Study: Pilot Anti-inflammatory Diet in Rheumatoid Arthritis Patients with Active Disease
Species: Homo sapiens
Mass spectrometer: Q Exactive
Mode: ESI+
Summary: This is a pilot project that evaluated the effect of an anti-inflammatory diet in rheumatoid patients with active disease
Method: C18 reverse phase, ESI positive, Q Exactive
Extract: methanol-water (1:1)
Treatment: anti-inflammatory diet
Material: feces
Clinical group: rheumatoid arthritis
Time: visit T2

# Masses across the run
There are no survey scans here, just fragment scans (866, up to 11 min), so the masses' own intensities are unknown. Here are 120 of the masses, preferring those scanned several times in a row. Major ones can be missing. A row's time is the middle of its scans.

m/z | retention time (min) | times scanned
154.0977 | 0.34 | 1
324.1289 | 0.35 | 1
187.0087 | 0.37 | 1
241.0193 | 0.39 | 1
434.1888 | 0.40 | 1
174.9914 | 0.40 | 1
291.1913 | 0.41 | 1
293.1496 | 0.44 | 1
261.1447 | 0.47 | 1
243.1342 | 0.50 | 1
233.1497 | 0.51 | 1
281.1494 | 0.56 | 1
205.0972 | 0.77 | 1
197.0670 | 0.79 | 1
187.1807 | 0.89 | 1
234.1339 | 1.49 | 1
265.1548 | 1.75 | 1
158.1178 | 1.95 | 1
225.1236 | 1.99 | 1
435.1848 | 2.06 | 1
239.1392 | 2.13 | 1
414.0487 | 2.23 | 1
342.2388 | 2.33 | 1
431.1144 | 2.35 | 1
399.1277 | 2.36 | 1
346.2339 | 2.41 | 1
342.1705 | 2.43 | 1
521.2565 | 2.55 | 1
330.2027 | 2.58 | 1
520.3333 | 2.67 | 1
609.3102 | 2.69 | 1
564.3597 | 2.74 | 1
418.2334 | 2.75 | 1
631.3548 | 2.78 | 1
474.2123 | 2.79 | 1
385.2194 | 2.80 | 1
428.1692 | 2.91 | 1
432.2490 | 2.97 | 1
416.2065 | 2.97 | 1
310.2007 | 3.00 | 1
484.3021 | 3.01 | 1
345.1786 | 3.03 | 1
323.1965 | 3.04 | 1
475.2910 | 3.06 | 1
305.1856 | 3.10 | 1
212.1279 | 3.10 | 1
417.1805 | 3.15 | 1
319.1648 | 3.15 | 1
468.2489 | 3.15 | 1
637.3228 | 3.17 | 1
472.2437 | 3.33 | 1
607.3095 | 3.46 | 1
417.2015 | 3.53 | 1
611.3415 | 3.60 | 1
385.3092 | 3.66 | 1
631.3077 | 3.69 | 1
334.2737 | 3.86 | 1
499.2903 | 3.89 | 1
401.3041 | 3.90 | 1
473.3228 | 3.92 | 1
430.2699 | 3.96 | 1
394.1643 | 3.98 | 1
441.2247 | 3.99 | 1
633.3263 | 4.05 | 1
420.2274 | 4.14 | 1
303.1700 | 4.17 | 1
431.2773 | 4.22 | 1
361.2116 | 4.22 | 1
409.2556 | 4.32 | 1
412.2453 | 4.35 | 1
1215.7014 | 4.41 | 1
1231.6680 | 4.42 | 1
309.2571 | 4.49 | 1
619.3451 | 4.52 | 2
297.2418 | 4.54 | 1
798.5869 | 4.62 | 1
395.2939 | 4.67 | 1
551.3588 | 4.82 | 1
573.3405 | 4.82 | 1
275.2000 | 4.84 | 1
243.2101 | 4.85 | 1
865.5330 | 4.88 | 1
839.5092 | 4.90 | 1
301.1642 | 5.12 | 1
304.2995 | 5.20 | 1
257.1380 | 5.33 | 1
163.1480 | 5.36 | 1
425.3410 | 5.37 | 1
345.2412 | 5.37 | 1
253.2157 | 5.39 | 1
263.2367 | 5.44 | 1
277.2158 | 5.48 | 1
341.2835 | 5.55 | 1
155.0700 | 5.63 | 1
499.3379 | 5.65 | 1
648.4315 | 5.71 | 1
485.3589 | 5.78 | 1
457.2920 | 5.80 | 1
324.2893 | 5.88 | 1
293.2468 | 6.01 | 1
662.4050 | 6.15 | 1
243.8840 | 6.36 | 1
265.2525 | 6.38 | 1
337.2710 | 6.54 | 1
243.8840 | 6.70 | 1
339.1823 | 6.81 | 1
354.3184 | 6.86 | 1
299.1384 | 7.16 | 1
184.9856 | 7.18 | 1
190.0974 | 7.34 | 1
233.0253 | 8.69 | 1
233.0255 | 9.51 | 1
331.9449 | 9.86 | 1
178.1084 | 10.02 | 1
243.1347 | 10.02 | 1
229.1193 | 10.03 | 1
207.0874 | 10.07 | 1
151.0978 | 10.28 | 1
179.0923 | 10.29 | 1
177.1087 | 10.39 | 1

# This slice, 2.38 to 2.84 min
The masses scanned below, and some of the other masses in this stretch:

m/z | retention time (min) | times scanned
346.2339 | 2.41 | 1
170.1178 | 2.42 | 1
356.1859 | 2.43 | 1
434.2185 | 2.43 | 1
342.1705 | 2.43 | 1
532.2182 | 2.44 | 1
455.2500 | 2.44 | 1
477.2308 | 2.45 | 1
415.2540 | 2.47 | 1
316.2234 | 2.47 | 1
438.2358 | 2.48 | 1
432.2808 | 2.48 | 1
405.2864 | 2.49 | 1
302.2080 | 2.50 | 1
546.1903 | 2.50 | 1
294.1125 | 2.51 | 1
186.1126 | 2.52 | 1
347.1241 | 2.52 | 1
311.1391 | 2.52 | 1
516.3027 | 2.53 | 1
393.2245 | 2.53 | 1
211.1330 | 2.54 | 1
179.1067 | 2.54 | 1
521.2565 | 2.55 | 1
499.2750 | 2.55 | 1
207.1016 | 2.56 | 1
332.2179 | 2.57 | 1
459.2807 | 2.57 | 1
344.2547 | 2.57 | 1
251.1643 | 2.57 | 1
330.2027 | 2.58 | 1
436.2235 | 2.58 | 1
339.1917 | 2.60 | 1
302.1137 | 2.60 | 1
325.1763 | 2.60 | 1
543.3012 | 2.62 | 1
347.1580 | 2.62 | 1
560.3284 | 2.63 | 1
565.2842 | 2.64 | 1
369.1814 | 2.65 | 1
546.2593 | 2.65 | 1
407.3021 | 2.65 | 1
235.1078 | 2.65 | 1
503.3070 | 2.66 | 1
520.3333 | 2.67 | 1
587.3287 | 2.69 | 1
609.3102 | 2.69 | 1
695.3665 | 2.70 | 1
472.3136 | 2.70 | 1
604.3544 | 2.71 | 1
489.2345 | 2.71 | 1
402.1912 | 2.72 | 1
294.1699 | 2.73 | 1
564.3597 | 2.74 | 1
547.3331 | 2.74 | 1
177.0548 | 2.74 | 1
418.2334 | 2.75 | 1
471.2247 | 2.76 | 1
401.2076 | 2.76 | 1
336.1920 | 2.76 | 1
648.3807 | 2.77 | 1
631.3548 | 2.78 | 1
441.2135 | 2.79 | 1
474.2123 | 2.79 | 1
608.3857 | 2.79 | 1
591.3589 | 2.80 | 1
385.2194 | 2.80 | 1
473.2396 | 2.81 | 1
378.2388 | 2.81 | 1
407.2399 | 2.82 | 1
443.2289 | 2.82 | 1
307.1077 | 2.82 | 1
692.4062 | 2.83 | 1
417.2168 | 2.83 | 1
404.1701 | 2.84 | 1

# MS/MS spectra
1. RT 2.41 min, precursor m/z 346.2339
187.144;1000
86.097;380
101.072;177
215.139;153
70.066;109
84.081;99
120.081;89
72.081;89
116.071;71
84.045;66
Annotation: Ion C16H32N3O5+, likely [M+H]+ of C16H31N3O5; structure open. Estimated probability 0.99.
Chance of each structure for C16H31N3O5 [M+H]+:
- Thr-Ile-Ile, CCC(C)C(NC(=O)C(NC(=O)C(N)C(C)O)C(C)CC)C(=O)O, p=0.18
- Thr-Leu-Ile, CCC(C)C(NC(=O)C(CC(C)C)NC(=O)C(N)C(C)O)C(=O)O, p=0.05
- Thr-Ile-Leu, CCC(C)C(NC(=O)C(N)C(C)O)C(=O)NC(CC(C)C)C(=O)O, p=0.04
- other, p=0.73
Assigned peaks:
- 70.066 = C4H8N+
- 72.081 = C4H10N+
- 84.045 = C4H6NO+
- 84.081 = C5H10N+
- 86.097 = C5H12N+
- 101.072 = C4H9N2O+
- 116.071 = C5H10NO2+
- 120.081 = C8H10N+
- 187.144 = C9H19N2O2+
- 215.139 = C10H19N2O3+

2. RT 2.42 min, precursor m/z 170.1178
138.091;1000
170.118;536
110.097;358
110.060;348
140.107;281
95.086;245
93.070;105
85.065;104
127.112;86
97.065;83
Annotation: Ion formula C9H16NO2+; adduct and structure open. Estimated probability 1.00.
Assigned peaks:
- 85.065 = C5H9O+ (C4H7NO lost)
- 93.070 = C7H9+ (C2H7NO2 lost)
- 95.086 = C7H11+ (C2H5NO2 lost)
- 97.065 = C6H9O+ (C3H7NO lost)
- 110.060 = C6H8NO+ (C3H8O lost)
- 110.097 = C7H12N+ (C2H4O2 lost)
- 127.112 = C8H15O+ (HNCO lost)
- 138.091 = C8H12NO+ (CH4O lost)
- 140.107 = C8H14NO+ (CH2O lost)
- 170.118 = precursor

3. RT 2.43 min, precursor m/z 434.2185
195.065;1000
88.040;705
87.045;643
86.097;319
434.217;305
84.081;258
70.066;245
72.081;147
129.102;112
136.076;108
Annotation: Fragments with one fitting formula: 136.076 C8H10NO+, 129.102 C6H13N2O+, 88.040 C3H6NO2+, 87.045 C4H7O2+, 86.097 C5H12N+, 84.081 C5H10N+, 72.081 C4H10N+, 70.066 C4H8N+.

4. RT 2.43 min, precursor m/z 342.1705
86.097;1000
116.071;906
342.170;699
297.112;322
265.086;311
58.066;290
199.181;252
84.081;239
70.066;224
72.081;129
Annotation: Ion C20H24NO4+, likely [M]+ of C20H24NO4; structure open. Estimated probability 0.85.
Chance of each structure:
- Magnoflorine, COc1cc2c3c(c1[O-])-c1c(ccc(OC)c1O)CC3[N+](C)(C)CC2 as [M]+, p=0.11
- COc1cc2c(cc1O)CC1c3c(cc(O)c(OC)c3-2)CC[N+]1(C)C as [M]+, p=0.07
- CCN1CCc2cc(OC)c(O)c3c2C1Cc1cc(O)c(OC)cc1-3 as [M+H]+, p=0.06
- COc1ccc2c(c1O)-c1c(OC)c(O)cc3c1C(C2)[N+](C)(C)CC3 as [M]+, p=0.05
- COc1cc2c3c(c1O)-c1c(ccc(O)c1OC)CC3[N+](C)(C)CC2 as [M]+, p=0.04
- other, p=0.67
Assigned peaks:
- 58.066 = C3H8N+
- 70.066 = C4H8N+
- 72.081 = C4H10N+
- 84.081 = C5H10N+
- 86.097 = C5H12N+
- 116.071 = C5H10NO2+
- 265.086 = C17H13O3+
- 297.112 = C18H17O4+ (C2H7N lost)
- 342.170 = precursor

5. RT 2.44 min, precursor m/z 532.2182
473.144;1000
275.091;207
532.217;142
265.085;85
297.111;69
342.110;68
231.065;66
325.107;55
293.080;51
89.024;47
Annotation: Ranked ion formulas (unconfirmed): C27H34NO10+ 0.50.

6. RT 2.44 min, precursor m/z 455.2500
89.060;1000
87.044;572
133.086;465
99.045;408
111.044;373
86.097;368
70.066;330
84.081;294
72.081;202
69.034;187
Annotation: Fragments with one fitting formula: 111.044 C6H7O2+, 99.045 C5H7O2+, 89.060 C4H9O2+, 87.044 C4H7O2+, 86.097 C5H12N+, 84.081 C5H10N+, 72.081 C4H10N+, 70.066 C4H8N+, 69.034 C4H5O+. Ranked ion formulas (unconfirmed): C21H35N4O7+ 0.17.

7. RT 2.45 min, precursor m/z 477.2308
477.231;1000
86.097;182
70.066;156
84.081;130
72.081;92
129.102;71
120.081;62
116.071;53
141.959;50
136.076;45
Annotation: Fragments with one fitting formula: 136.076 C8H10NO+, 120.081 C8H10N+, 116.071 C5H10NO2+, 86.097 C5H12N+, 84.081 C5H10N+, 72.081 C4H10N+, 70.066 C4H8N+.

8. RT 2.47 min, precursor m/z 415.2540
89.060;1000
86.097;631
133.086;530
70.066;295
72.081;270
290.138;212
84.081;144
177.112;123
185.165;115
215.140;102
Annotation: Fragments with one fitting formula: 89.060 C4H9O2+, 86.097 C5H12N+, 84.081 C5H10N+, 72.081 C4H10N+, 70.066 C4H8N+. Ranked ion formulas (unconfirmed): C19H35N4O6+ 0.17.

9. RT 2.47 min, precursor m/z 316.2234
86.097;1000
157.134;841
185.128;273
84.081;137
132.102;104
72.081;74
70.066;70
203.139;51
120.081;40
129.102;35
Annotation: Ion C15H30N3O4+, likely [M+H]+ of C15H29N3O4; structure open. Estimated probability 0.98.
Chance of each structure for C15H29N3O4 [M+H]+:
- Ala-Ile-Ile, CCC(C)C(NC(=O)C(NC(=O)C(C)N)C(C)CC)C(=O)O, p=0.08
- Ala-Ile-Leu, CCC(C)C(NC(=O)C(C)N)C(=O)NC(CC(C)C)C(=O)O, p=0.06
- Ala-Leu-Ile, CCC(C)C(NC(=O)C(CC(C)C)NC(=O)C(C)N)C(=O)O, p=0.05
- Ala-Leu-Leu, CC(C)CC(NC(=O)C(CC(C)C)NC(=O)C(C)N)C(=O)O, p=0.03
- other, p=0.78
Assigned peaks:
- 70.066 = C4H8N+
- 72.081 = C4H10N+
- 84.081 = C5H10N+
- 86.097 = C5H12N+
- 120.081 = C8H10N+
- 132.102 = C6H14NO2+
- 157.134 = C8H17N2O+
- 185.128 = C9H17N2O2+
- 203.139 = C9H19N2O3+

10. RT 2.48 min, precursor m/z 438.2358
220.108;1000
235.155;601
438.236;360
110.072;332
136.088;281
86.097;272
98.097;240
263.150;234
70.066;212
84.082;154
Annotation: Fragments with one fitting formula: 98.097 C6H12N+, 86.097 C5H12N+, 70.066 C4H8N+.

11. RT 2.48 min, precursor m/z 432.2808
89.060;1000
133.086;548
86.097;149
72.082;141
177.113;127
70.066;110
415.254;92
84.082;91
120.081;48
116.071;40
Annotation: [M+NH4]+ of C18H38O10, probably Nonaethylene glycol, OCCOCCOCCOCCOCCOCCOCCOCCOCCO. Estimated probability 0.83.
Chance of each structure for C18H38O10 [M+NH4]+:
- Nonaethylene glycol, OCCOCCOCCOCCOCCOCCOCCOCCOCCO, p=0.83
- other, p=0.17
Assigned peaks:
- 89.060 = C4H9O2+ from *CCOCCO
- 133.086 = C6H13O3+ from *CCOCCOCCO
- 177.113 = C8H17O4+ from *CCOCCOCCOCCO
- 415.254 = C18H39O10+ (NH3 lost)

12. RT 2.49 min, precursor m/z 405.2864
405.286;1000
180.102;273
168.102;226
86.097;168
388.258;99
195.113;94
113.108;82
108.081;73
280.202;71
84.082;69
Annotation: Ion formula probably C22H37N4O3+. Estimated probability 0.78.
Assigned peaks:
- 84.082 = C5H10N+
- 86.097 = C5H12N+
- 108.081 = C7H10N+
- 113.108 = C6H13N2+
- 168.102 = C9H14NO2+
- 180.102 = C10H14NO2+
- 195.113 = C10H15N2O2+
- 280.202 = C15H26N3O2+
- 388.258 = C22H34N3O3+ (NH3 lost)
- 405.286 = precursor

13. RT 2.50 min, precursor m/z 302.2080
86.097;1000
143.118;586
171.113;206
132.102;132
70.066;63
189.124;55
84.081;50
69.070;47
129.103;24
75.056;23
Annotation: Ion C14H28N3O4+, likely [M+H]+ of C14H27N3O4; structure open. Estimated probability 0.98.
Chance of each structure for C14H27N3O4 [M+H]+:
- Gly-Ile-Ile, CCC(C)C(NC(=O)C(NC(=O)CN)C(C)CC)C(=O)O, p=0.17
- Gly-Leu-Ile, CCC(C)C(NC(=O)C(CC(C)C)NC(=O)CN)C(=O)O, p=0.05
- Gly-Ile-Leu, CCC(C)C(NC(=O)CN)C(=O)NC(CC(C)C)C(=O)O, p=0.04
- other, p=0.74
Assigned peaks:
- 69.070 = C5H9+
- 70.066 = C4H8N+
- 84.081 = C5H10N+
- 86.097 = C5H12N+
- 132.102 = C6H14NO2+
- 143.118 = C7H15N2O+
- 171.113 = C8H15N2O2+
- 189.124 = C8H17N2O3+

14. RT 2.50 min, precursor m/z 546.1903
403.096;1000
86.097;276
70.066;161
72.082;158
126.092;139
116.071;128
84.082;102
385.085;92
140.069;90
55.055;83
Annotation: Ion C24H26F2N7O6+; neutral C24H25F2N7O6, RDBE 15; structure open.
Assigned peaks:
- 55.055 = C4H7+
- 70.066 = C4H8N+
- 72.082 = C4H10N+
- 84.082 = C5H10N+
- 86.097 = C5H12N+
- 116.071 = C5H10NO2+
- 126.092 = C7H12NO+
- 403.096 = C17H13F2N6O4+

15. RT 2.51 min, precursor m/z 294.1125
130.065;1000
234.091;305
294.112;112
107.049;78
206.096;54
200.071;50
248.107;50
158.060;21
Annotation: Ion formula C18H16NO3+; adduct and structure open. Estimated probability 0.99.
Assigned peaks:
- 107.049 = C7H7O+
- 130.065 = C9H8N+
- 200.071 = C12H10NO2+ (C6H6O lost)
- 206.096 = C15H12N+ (C3H4O3 lost)
- 234.091 = C16H12NO+ (C2H4O2 lost)
- 248.107 = C17H14NO+ (CH2O2 lost)
- 294.112 = precursor

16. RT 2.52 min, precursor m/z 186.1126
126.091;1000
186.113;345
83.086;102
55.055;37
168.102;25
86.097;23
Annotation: Ion formula C9H16NO3+; adduct and structure open. Estimated probability 0.99.
Assigned peaks:
- 83.086 = C6H11+
- 126.091 = C7H12NO+ (C2H4O2 lost)
- 186.113 = precursor

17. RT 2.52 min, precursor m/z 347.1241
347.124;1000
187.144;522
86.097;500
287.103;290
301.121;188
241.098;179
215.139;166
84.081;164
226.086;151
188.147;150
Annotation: Ion formula probably C17H19N2O6+. Estimated probability 0.78.
Assigned peaks:
- 84.081 = C5H10N+
- 86.097 = C5H12N+
- 226.086 = C14H12NO2+
- 241.098 = C14H13N2O2+
- 287.103 = C15H15N2O4+ (C2H4O2 lost)
- 347.124 = precursor

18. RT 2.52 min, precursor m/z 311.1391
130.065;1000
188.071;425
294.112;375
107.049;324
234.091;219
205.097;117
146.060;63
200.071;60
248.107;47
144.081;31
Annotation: Tentatively O=C(O)C(Cc1c[nH]c2ccccc12)NCc1ccc(O)cc1 or a related isomer (C18H18N2O3, [M+H]+). Estimated probability 0.52.
Chance of each structure for C18H18N2O3 [M+H]+:
- O=C(O)C(Cc1c[nH]c2ccccc12)NCc1ccc(O)cc1, p=0.31
- other, p=0.69
Assigned peaks:
- 107.049 = C7H7O+
- 130.065 = C9H8N+
- 146.060 = C9H8NO+
- 188.071 = C11H10NO2+
- 200.071 = C12H10NO2+
- 205.097 = C11H13N2O2+
- 234.091 = C16H12NO+ (C2H7NO2 lost)
- 248.107 = C17H14NO+ (CH5NO2 lost)
- 294.112 = C18H16NO3+ (NH3 lost)

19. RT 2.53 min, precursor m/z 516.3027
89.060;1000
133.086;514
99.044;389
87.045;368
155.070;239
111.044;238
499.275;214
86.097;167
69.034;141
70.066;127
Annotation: Ion formula probably C22H46NO12+. Estimated probability 0.69.
Chance of each structure for C22H42O12 [M+NH4]+:
- OCCOCCOCCOCCOC1COC2C(OCCOCCOCCOCCO)COC12, p=0.28
- O=C(CCCCC(=O)OCCOCCOCCOCCO)OCCOCCOCCOCCO, p=0.06
- OCCOCCOCCOCCOCCOC1COC2C(OCCOCCOCCO)COC12 (in silico), p=0.03
- other, p=0.63
Assigned peaks:
- 69.034 = C4H5O+
- 87.045 = C4H7O2+
- 89.060 = C4H9O2+
- 99.044 = C5H7O2+
- 111.044 = C6H7O2+
- 133.086 = C6H13O3+
- 155.070 = C8H11O3+
- 499.275 = C22H43O12+ (NH3 lost)

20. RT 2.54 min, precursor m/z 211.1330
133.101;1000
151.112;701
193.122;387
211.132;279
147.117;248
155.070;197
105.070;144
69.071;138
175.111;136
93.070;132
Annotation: C12H18O3, seen as [M+H]+. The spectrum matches Jasmonic acid, CCC=CCC1C(=O)CCC1CC(=O)O (MSI level 2).
Assigned peaks:
- 69.071 = C5H9+ from *CC=CCC
- 93.070 = C7H9+
- 105.070 = C8H9+
- 133.101 = C10H13+ (C2H6O3 lost)
- 147.117 = C11H15+ (CH2O2 + H2O lost)
- 151.112 = C10H15O+ from *C1CCC(=O)C1CC=CCC
- 155.070 = C8H11O3+ from *CC1C(=O)CCC1CC(=O)O
- 175.111 = C12H15O+ (2 H2O lost)
- 193.122 = C12H17O2+ (H2O lost)
- 211.132 = precursor

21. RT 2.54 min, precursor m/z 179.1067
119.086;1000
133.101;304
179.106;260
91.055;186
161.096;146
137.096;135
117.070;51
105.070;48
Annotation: Ion formula C11H15O2+; adduct and structure open. Estimated probability 1.00.
Assigned peaks:
- 91.055 = C7H7+ (C4H8O2 lost)
- 105.070 = C8H9+ (C3H6O2 lost)
- 117.070 = C9H9+ (C2H6O2 lost)
- 119.086 = C9H11+ (C2H4O2 lost)
- 133.101 = C10H13+ (CH2O2 lost)
- 137.096 = C9H13O+ (C2H2O lost)
- 161.096 = C11H13O+ (H2O lost)
- 179.106 = precursor

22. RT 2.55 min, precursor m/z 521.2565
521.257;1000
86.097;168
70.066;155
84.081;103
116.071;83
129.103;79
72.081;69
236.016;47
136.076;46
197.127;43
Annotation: Ion formula probably C23H38N4NaO8+. Another ion of the same compound would help confirm this. Estimated probability 0.66.
Assigned peaks:
- 70.066 = C4H8N+
- 72.081 = C4H10N+
- 84.081 = C5H10N+
- 86.097 = C5H12N+
- 116.071 = C5H10NO2+
- 129.103 = C6H13N2O+
- 136.076 = C8H10NO+
- 197.127 = C8H18N2NaO2+
- 236.016 = C5H6N3O8+
- 521.257 = precursor

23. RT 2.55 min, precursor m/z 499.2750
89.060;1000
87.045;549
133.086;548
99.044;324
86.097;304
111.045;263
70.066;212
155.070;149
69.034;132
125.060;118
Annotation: Fragments with one fitting formula: 133.086 C6H13O3+, 125.060 C7H9O2+, 111.045 C6H7O2+, 99.044 C5H7O2+, 89.060 C4H9O2+, 87.045 C4H7O2+, 86.097 C5H12N+, 70.066 C4H8N+, 69.034 C4H5O+. Ranked ion formulas (unconfirmed): C23H39N4O8+ 0.11.

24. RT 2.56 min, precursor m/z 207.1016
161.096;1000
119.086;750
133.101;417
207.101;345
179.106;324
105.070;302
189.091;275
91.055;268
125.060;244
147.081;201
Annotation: Ion formula C12H15O3+; adduct and structure open. Estimated probability 1.00.
Assigned peaks:
- 91.055 = C7H7+
- 105.070 = C8H9+
- 119.086 = C9H11+ (C3H4O3 lost)
- 125.060 = C7H9O2+ (C5H6O lost)
- 133.101 = C10H13+ (C2H2O3 lost)
- 147.081 = C10H11O+ (C2H4O2 lost)
- 161.096 = C11H13O+ (CH2O2 lost)
- 179.106 = C11H15O2+ (CO lost)
- 189.091 = C12H13O2+ (H2O lost)
- 207.101 = precursor

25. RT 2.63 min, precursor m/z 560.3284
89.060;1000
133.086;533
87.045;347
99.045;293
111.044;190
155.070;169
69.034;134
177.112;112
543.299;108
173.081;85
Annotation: Ion C24H50NO13+, likely [M+NH4]+ of C24H46O13; structure open. Estimated probability 0.98.
Assigned peaks:
- 69.034 = C4H5O+
- 87.045 = C4H7O2+
- 89.060 = C4H9O2+
- 99.045 = C5H7O2+
- 111.044 = C6H7O2+
- 133.086 = C6H13O3+
- 155.070 = C8H11O3+
- 173.081 = C8H13O4+
- 177.112 = C8H17O4+

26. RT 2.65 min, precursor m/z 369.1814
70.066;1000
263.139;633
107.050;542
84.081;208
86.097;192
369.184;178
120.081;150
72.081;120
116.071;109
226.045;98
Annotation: Ion C21H25N2O4+, likely [M+H]+ of C21H24N2O4; structure open. Estimated probability 0.95.
Chance of each structure for C21H24N2O4 [M+H]+:
- O=C(O)C(Cc1ccccc1)NC(=O)C1CCCN1Cc1ccccc1O (in silico), p=0.20
- other, p=0.80
Assigned peaks:
- 70.066 = C4H8N+
- 72.081 = C4H10N+
- 84.081 = C5H10N+
- 86.097 = C5H12N+
- 107.050 = C7H7O+
- 116.071 = C5H10NO2+
- 120.081 = C8H10N+
- 263.139 = C14H19N2O3+
- 369.184 = precursor

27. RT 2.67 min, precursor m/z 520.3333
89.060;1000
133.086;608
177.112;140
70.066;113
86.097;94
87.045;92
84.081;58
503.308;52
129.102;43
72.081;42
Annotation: Ion formula C22H50NO12+; adduct and structure open. Estimated probability 0.98. Class: Organooxygen compounds.
Assigned peaks:
- 87.045 = C4H7O2+
- 89.060 = C4H9O2+
- 133.086 = C6H13O3+
- 177.112 = C8H17O4+
- 503.308 = C22H47O12+ (NH3 lost)

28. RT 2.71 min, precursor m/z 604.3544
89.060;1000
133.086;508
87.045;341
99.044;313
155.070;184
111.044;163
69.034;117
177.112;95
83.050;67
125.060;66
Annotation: Ion C26H54NO14+, likely [M+NH4]+ of C26H50O14; structure open. Estimated probability 0.96.
Assigned peaks:
- 69.034 = C4H5O+
- 83.050 = C5H7O+
- 87.045 = C4H7O2+
- 89.060 = C4H9O2+
- 99.044 = C5H7O2+
- 111.044 = C6H7O2+
- 125.060 = C7H9O2+
- 133.086 = C6H13O3+
- 155.070 = C8H11O3+
- 177.112 = C8H17O4+

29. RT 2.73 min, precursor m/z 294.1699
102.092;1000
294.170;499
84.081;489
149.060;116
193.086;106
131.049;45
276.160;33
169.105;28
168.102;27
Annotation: Ion formula C16H24NO4+; adduct and structure open. Estimated probability 1.00.
Assigned peaks:
- 84.081 = C5H10N+
- 102.092 = C5H12NO+
- 131.049 = C9H7O+
- 149.060 = C9H9O2+
- 193.086 = C11H13O3+
- 294.170 = precursor

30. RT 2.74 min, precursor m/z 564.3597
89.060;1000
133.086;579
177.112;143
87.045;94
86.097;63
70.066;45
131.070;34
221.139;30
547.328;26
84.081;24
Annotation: Ion formula C24H54NO13+; adduct and structure open. Estimated probability 1.00.
Assigned peaks:
- 87.045 = C4H7O2+
- 89.060 = C4H9O2+
- 133.086 = C6H13O3+
- 177.112 = C8H17O4+

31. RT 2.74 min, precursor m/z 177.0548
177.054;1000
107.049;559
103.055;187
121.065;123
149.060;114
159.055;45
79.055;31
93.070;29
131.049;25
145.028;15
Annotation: Ion formula C10H9O3+; adduct and structure open. Possibly formed in the source. Estimated probability 1.00.
Assigned peaks:
- 79.055 = C6H7+ (C4H2O3 lost)
- 93.070 = C7H9+ (C3O3 lost)
- 103.055 = C8H7+ (C2H2O3 lost)
- 107.049 = C7H7O+ (C3H2O2 lost)
- 121.065 = C8H9O+ (C2O2 lost)
- 131.049 = C9H7O+ (CH2O2 lost)
- 149.060 = C9H9O2+ (CO lost)
- 177.054 = precursor

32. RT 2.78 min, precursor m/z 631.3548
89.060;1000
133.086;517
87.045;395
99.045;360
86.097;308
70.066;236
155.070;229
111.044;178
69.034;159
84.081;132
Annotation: Fragments with one fitting formula: 133.086 C6H13O3+, 111.044 C6H7O2+, 99.045 C5H7O2+, 89.060 C4H9O2+, 87.045 C4H7O2+, 86.097 C5H12N+, 84.081 C5H10N+, 70.066 C4H8N+, 69.034 C4H5O+.

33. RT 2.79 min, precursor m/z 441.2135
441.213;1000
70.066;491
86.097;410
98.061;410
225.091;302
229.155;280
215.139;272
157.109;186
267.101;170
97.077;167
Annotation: Ion C23H29N4O5+, likely [M+H]+ of C23H28N4O5; structure open. Estimated probability 0.73.
Chance of each structure for C23H28N4O5 [M+H]+:
- N=C(N)NCCCCNC(=O)C1c2cc(CCC(=O)O)ccc2OC1c1ccc(O)cc1 (in silico), p=0.13
- N=C(N)NCCCCNC(=O)C1C(c2ccc(O)cc2)C(C(=O)O)C1c1ccc(O)cc1 (in silico), p=0.03
- other, p=0.84
Assigned peaks:
- 70.066 = C4H8N+
- 86.097 = C5H12N+
- 97.077 = C5H9N2+
- 98.061 = C5H8NO+
- 157.109 = C6H13N4O+
- 215.139 = C10H19N2O3+
- 225.091 = C15H13O2+
- 229.155 = C11H21N2O3+
- 267.101 = C17H15O3+
- 441.213 = precursor

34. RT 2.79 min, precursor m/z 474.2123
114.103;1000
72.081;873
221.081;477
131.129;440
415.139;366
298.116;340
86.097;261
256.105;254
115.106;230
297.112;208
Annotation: Losses from the precursor: C3H9N to 415.139. Fragments with one fitting formula: 131.129 C5H15N4+, 114.103 C5H12N3+, 86.097 C5H12N+, 72.081 C4H10N+.

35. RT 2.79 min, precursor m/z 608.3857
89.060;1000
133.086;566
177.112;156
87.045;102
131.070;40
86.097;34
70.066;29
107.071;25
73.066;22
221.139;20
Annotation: Tentative: HO-PEG13-OH (C26H54O14, [M+NH4]+), OCCOCCOCCOCCOCCOCCOCCOCCOCCOCCOCCOCCOCCO, or a close isomer.
Assigned peaks:
- 73.066 = C4H9O+
- 87.045 = C4H7O2+
- 89.060 = C4H9O2+
- 133.086 = C6H13O3+
- 177.112 = C8H17O4+
- 221.139 = C10H21O5+

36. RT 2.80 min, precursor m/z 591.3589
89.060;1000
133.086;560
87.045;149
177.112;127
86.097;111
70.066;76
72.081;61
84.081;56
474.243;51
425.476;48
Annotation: Comes out with scan 35, and the two masses fit one molecule, C26H54O14, as [M+NH4]+ there and [M+H]+ here. Going by this scan only: Fragments with one fitting formula: 133.086 C6H13O3+, 89.060 C4H9O2+, 87.045 C4H7O2+, 86.097 C5H12N+, 84.081 C5H10N+, 72.081 C4H10N+, 70.066 C4H8N+.

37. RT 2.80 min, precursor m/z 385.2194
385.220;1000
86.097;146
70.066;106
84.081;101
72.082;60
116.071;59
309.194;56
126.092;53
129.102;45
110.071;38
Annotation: Fragments with one fitting formula: 129.102 C6H13N2O+, 126.092 C7H12NO+, 116.071 C5H10NO2+, 110.071 C5H8N3+, 86.097 C5H12N+, 84.081 C5H10N+, 72.082 C4H10N+, 70.066 C4H8N+. Ranked ion formulas (unconfirmed): C16H29N6O5+ 0.19.

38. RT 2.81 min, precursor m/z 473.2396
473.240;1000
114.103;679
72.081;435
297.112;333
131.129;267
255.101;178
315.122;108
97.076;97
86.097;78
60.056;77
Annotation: Ion C24H33N4O6+, likely [M+H]+ of C24H32N4O6; structure open. Estimated probability 0.94.
Assigned peaks:
- 72.081 = C4H10N+
- 86.097 = C5H12N+
- 97.076 = C5H9N2+
- 114.103 = C5H12N3+
- 131.129 = C5H15N4+
- 255.101 = C16H15O3+
- 297.112 = C18H17O4+
- 315.122 = C18H19O5+
- 473.240 = precursor

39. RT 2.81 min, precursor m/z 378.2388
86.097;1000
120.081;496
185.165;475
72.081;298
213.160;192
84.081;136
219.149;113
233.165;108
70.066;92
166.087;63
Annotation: Ion C20H32N3O4+, likely [M+H]+ of C20H31N3O4; structure open. Estimated probability 0.98.
Chance of each structure for C20H31N3O4 [M+H]+:
- Val-Leu-Phe, CC(C)CC(NC(=O)C(N)C(C)C)C(=O)NC(Cc1ccccc1)C(=O)O, p=0.19
- Val-Ile-Phe, CCC(C)C(NC(=O)C(N)C(C)C)C(=O)NC(Cc1ccccc1)C(=O)O, p=0.08
- other, p=0.73
Assigned peaks:
- 70.066 = C4H8N+
- 72.081 = C4H10N+
- 84.081 = C5H10N+
- 86.097 = C5H12N+
- 120.081 = C8H10N+
- 166.087 = C9H12NO2+
- 185.165 = C10H21N2O+
- 213.160 = C11H21N2O2+
- 219.149 = C13H19N2O+
- 233.165 = C14H21N2O+

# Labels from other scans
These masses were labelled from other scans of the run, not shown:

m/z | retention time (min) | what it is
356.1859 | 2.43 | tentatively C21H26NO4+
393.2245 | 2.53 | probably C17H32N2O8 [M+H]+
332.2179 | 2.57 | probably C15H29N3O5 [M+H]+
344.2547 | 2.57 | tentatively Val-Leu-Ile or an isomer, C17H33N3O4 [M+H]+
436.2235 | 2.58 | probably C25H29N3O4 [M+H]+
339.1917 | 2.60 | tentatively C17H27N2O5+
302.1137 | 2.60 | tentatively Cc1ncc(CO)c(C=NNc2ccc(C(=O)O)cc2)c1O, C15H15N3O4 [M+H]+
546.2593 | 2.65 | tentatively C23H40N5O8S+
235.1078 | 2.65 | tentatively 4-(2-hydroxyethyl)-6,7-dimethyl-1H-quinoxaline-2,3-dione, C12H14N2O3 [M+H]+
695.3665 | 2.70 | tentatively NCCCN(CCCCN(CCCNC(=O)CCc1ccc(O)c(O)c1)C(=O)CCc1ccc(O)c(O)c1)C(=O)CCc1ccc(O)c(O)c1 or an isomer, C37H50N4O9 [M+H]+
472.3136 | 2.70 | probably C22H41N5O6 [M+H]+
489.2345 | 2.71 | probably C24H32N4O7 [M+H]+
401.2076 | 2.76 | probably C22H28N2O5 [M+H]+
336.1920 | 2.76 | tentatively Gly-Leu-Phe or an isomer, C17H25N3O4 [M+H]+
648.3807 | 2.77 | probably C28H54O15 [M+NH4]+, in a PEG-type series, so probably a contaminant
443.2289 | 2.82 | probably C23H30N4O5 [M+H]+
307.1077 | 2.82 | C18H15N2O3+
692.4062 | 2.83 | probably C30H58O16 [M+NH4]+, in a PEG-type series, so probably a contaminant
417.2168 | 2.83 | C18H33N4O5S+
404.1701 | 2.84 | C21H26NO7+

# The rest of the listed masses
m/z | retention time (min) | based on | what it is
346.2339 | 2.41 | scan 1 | probably C16H31N3O5 [M+H]+
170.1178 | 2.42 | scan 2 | C9H16NO2+
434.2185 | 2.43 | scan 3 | no label
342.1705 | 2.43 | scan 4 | probably C20H24NO4 [M]+
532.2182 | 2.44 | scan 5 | no label
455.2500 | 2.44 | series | likely a PEG-type polymer or detergent, one of a series with steps of C2H4O
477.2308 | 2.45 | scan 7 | no label
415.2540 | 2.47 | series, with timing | probably [M+H]+ of the molecule that gives 432.2808 (likely Nonaethylene glycol), usually a lab contaminant
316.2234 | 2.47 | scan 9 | probably C15H29N3O4 [M+H]+
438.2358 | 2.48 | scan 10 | no label
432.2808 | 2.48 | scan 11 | likely Nonaethylene glycol, C18H38O10 [M+NH4]+, usually a lab contaminant
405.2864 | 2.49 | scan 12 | tentatively C22H37N4O3+
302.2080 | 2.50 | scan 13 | probably C14H27N3O4 [M+H]+
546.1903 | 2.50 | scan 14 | C24H26F2N7O6+
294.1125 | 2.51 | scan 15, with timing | probably [M+H-NH3]+ of the molecule that gives 311.1391 (tentatively O=C(O)C(Cc1c[nH]c2ccccc12)NCc1ccc(O)cc1 or an isomer)
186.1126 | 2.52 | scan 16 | C9H16NO3+
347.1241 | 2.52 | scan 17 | tentatively C17H19N2O6+
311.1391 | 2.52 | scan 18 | tentatively O=C(O)C(Cc1c[nH]c2ccccc12)NCc1ccc(O)cc1 or an isomer, C18H18N2O3 [M+H]+
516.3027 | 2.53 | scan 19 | tentatively C22H46NO12+, in a PEG-type series, so probably a contaminant
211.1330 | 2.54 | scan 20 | putatively Jasmonic acid, C12H18O3 [M+H]+
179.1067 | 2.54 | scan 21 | C11H15O2+
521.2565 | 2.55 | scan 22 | tentatively C23H38N4NaO8+
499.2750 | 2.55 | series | likely a PEG-type polymer or detergent, one of a series with steps of C2H4O
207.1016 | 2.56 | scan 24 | C12H15O3+
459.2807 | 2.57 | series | likely a PEG-type polymer or detergent, one of a series with steps of C2H4O
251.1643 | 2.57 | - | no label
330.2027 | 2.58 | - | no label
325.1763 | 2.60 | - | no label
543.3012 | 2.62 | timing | probably [M+H]+ of the molecule that gives 560.3284 (C24H46O13), in a PEG-type series, so probably a contaminant
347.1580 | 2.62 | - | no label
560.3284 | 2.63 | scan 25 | probably C24H46O13 [M+NH4]+, in a PEG-type series, so probably a contaminant
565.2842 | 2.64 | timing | probably [M+Na]+ of the molecule that gives 560.3284 (C24H46O13), in a PEG-type series, so probably a contaminant
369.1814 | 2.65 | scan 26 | probably C21H24N2O4 [M+H]+
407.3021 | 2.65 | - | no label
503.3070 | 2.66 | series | likely a PEG-type polymer or detergent, one of a series with steps of C2H4O
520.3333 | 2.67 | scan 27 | C22H50NO12+, in a PEG-type series, so probably a contaminant
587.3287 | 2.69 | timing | probably [M+H]+ of the molecule that gives 604.3544 (C26H50O14), in a PEG-type series, so probably a contaminant
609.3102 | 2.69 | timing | probably [M+Na]+ of the molecule that gives 604.3544 (C26H50O14), in a PEG-type series, so probably a contaminant
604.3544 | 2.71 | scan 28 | probably C26H50O14 [M+NH4]+, in a PEG-type series, so probably a contaminant
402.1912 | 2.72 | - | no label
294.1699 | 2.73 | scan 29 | C16H24NO4+
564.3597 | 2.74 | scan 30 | C24H54NO13+, in a PEG-type series, so probably a contaminant
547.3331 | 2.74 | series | likely a PEG-type polymer or detergent, one of a series with steps of C2H4O
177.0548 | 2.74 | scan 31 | C10H9O3+
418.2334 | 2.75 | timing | probably [M+NH4]+ of the molecule that gives 401.2076 (C22H28N2O5)
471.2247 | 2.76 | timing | probably [M+H-H2O]+ of the molecule that gives 489.2345 (C24H32N4O7)
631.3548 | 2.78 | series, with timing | probably [M+H]+ of the molecule that gives 648.3807 (C28H54O15), in a PEG-type series, so probably a contaminant
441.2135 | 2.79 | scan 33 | probably C23H28N4O5 [M+H]+
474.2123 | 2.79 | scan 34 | no label
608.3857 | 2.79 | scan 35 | tentatively HO-PEG13-OH or an isomer, C26H54O14 [M+NH4]+, usually a lab contaminant
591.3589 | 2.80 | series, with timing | probably [M+H]+ of the molecule that gives 608.3857 (tentatively HO-PEG13-OH or an isomer), usually a lab contaminant
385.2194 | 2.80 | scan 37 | no label
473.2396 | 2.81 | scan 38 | probably C24H32N4O6 [M+H]+
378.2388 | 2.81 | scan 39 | probably C20H31N3O4 [M+H]+
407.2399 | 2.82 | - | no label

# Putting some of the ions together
- At 2.48 min, 2 masses probably come from one molecule, likely Nonaethylene glycol (C18H38O10), usually a lab contaminant: 432.2808 [M+NH4]+ and 415.2540 [M+H]+.
- At 2.52 min, 2 masses probably come from one molecule, tentatively O=C(O)C(Cc1c[nH]c2ccccc12)NCc1ccc(O)cc1 or an isomer (C18H18N2O3): 311.1391 [M+H]+ and 294.1125 [M+H-NH3]+.
- At 2.63 min, 3 masses probably come from one molecule, C24H46O13, in a PEG-type series, so probably a contaminant: 560.3284 [M+NH4]+, 543.3012 [M+H]+ and 565.2842 [M+Na]+.
- At 2.71 min, 3 masses probably come from one molecule, C26H50O14, in a PEG-type series, so probably a contaminant: 604.3544 [M+NH4]+, 587.3287 [M+H]+ and 609.3102 [M+Na]+.
- At 2.71 min, 2 masses probably come from one molecule, C24H32N4O7: 489.2345 [M+H]+ and 471.2247 [M+H-H2O]+.
- At 2.76 min, 2 masses probably come from one molecule, C22H28N2O5: 401.2076 [M+H]+ and 418.2334 [M+NH4]+.
- At 2.77 min, 2 masses probably come from one molecule, C28H54O15, in a PEG-type series, so probably a contaminant: 648.3807 [M+NH4]+ and 631.3548 [M+H]+.
- At 2.79 min, 2 masses probably come from one molecule, tentatively HO-PEG13-OH or an isomer (C26H54O14), usually a lab contaminant: 608.3857 [M+NH4]+ and 591.3589 [M+H]+.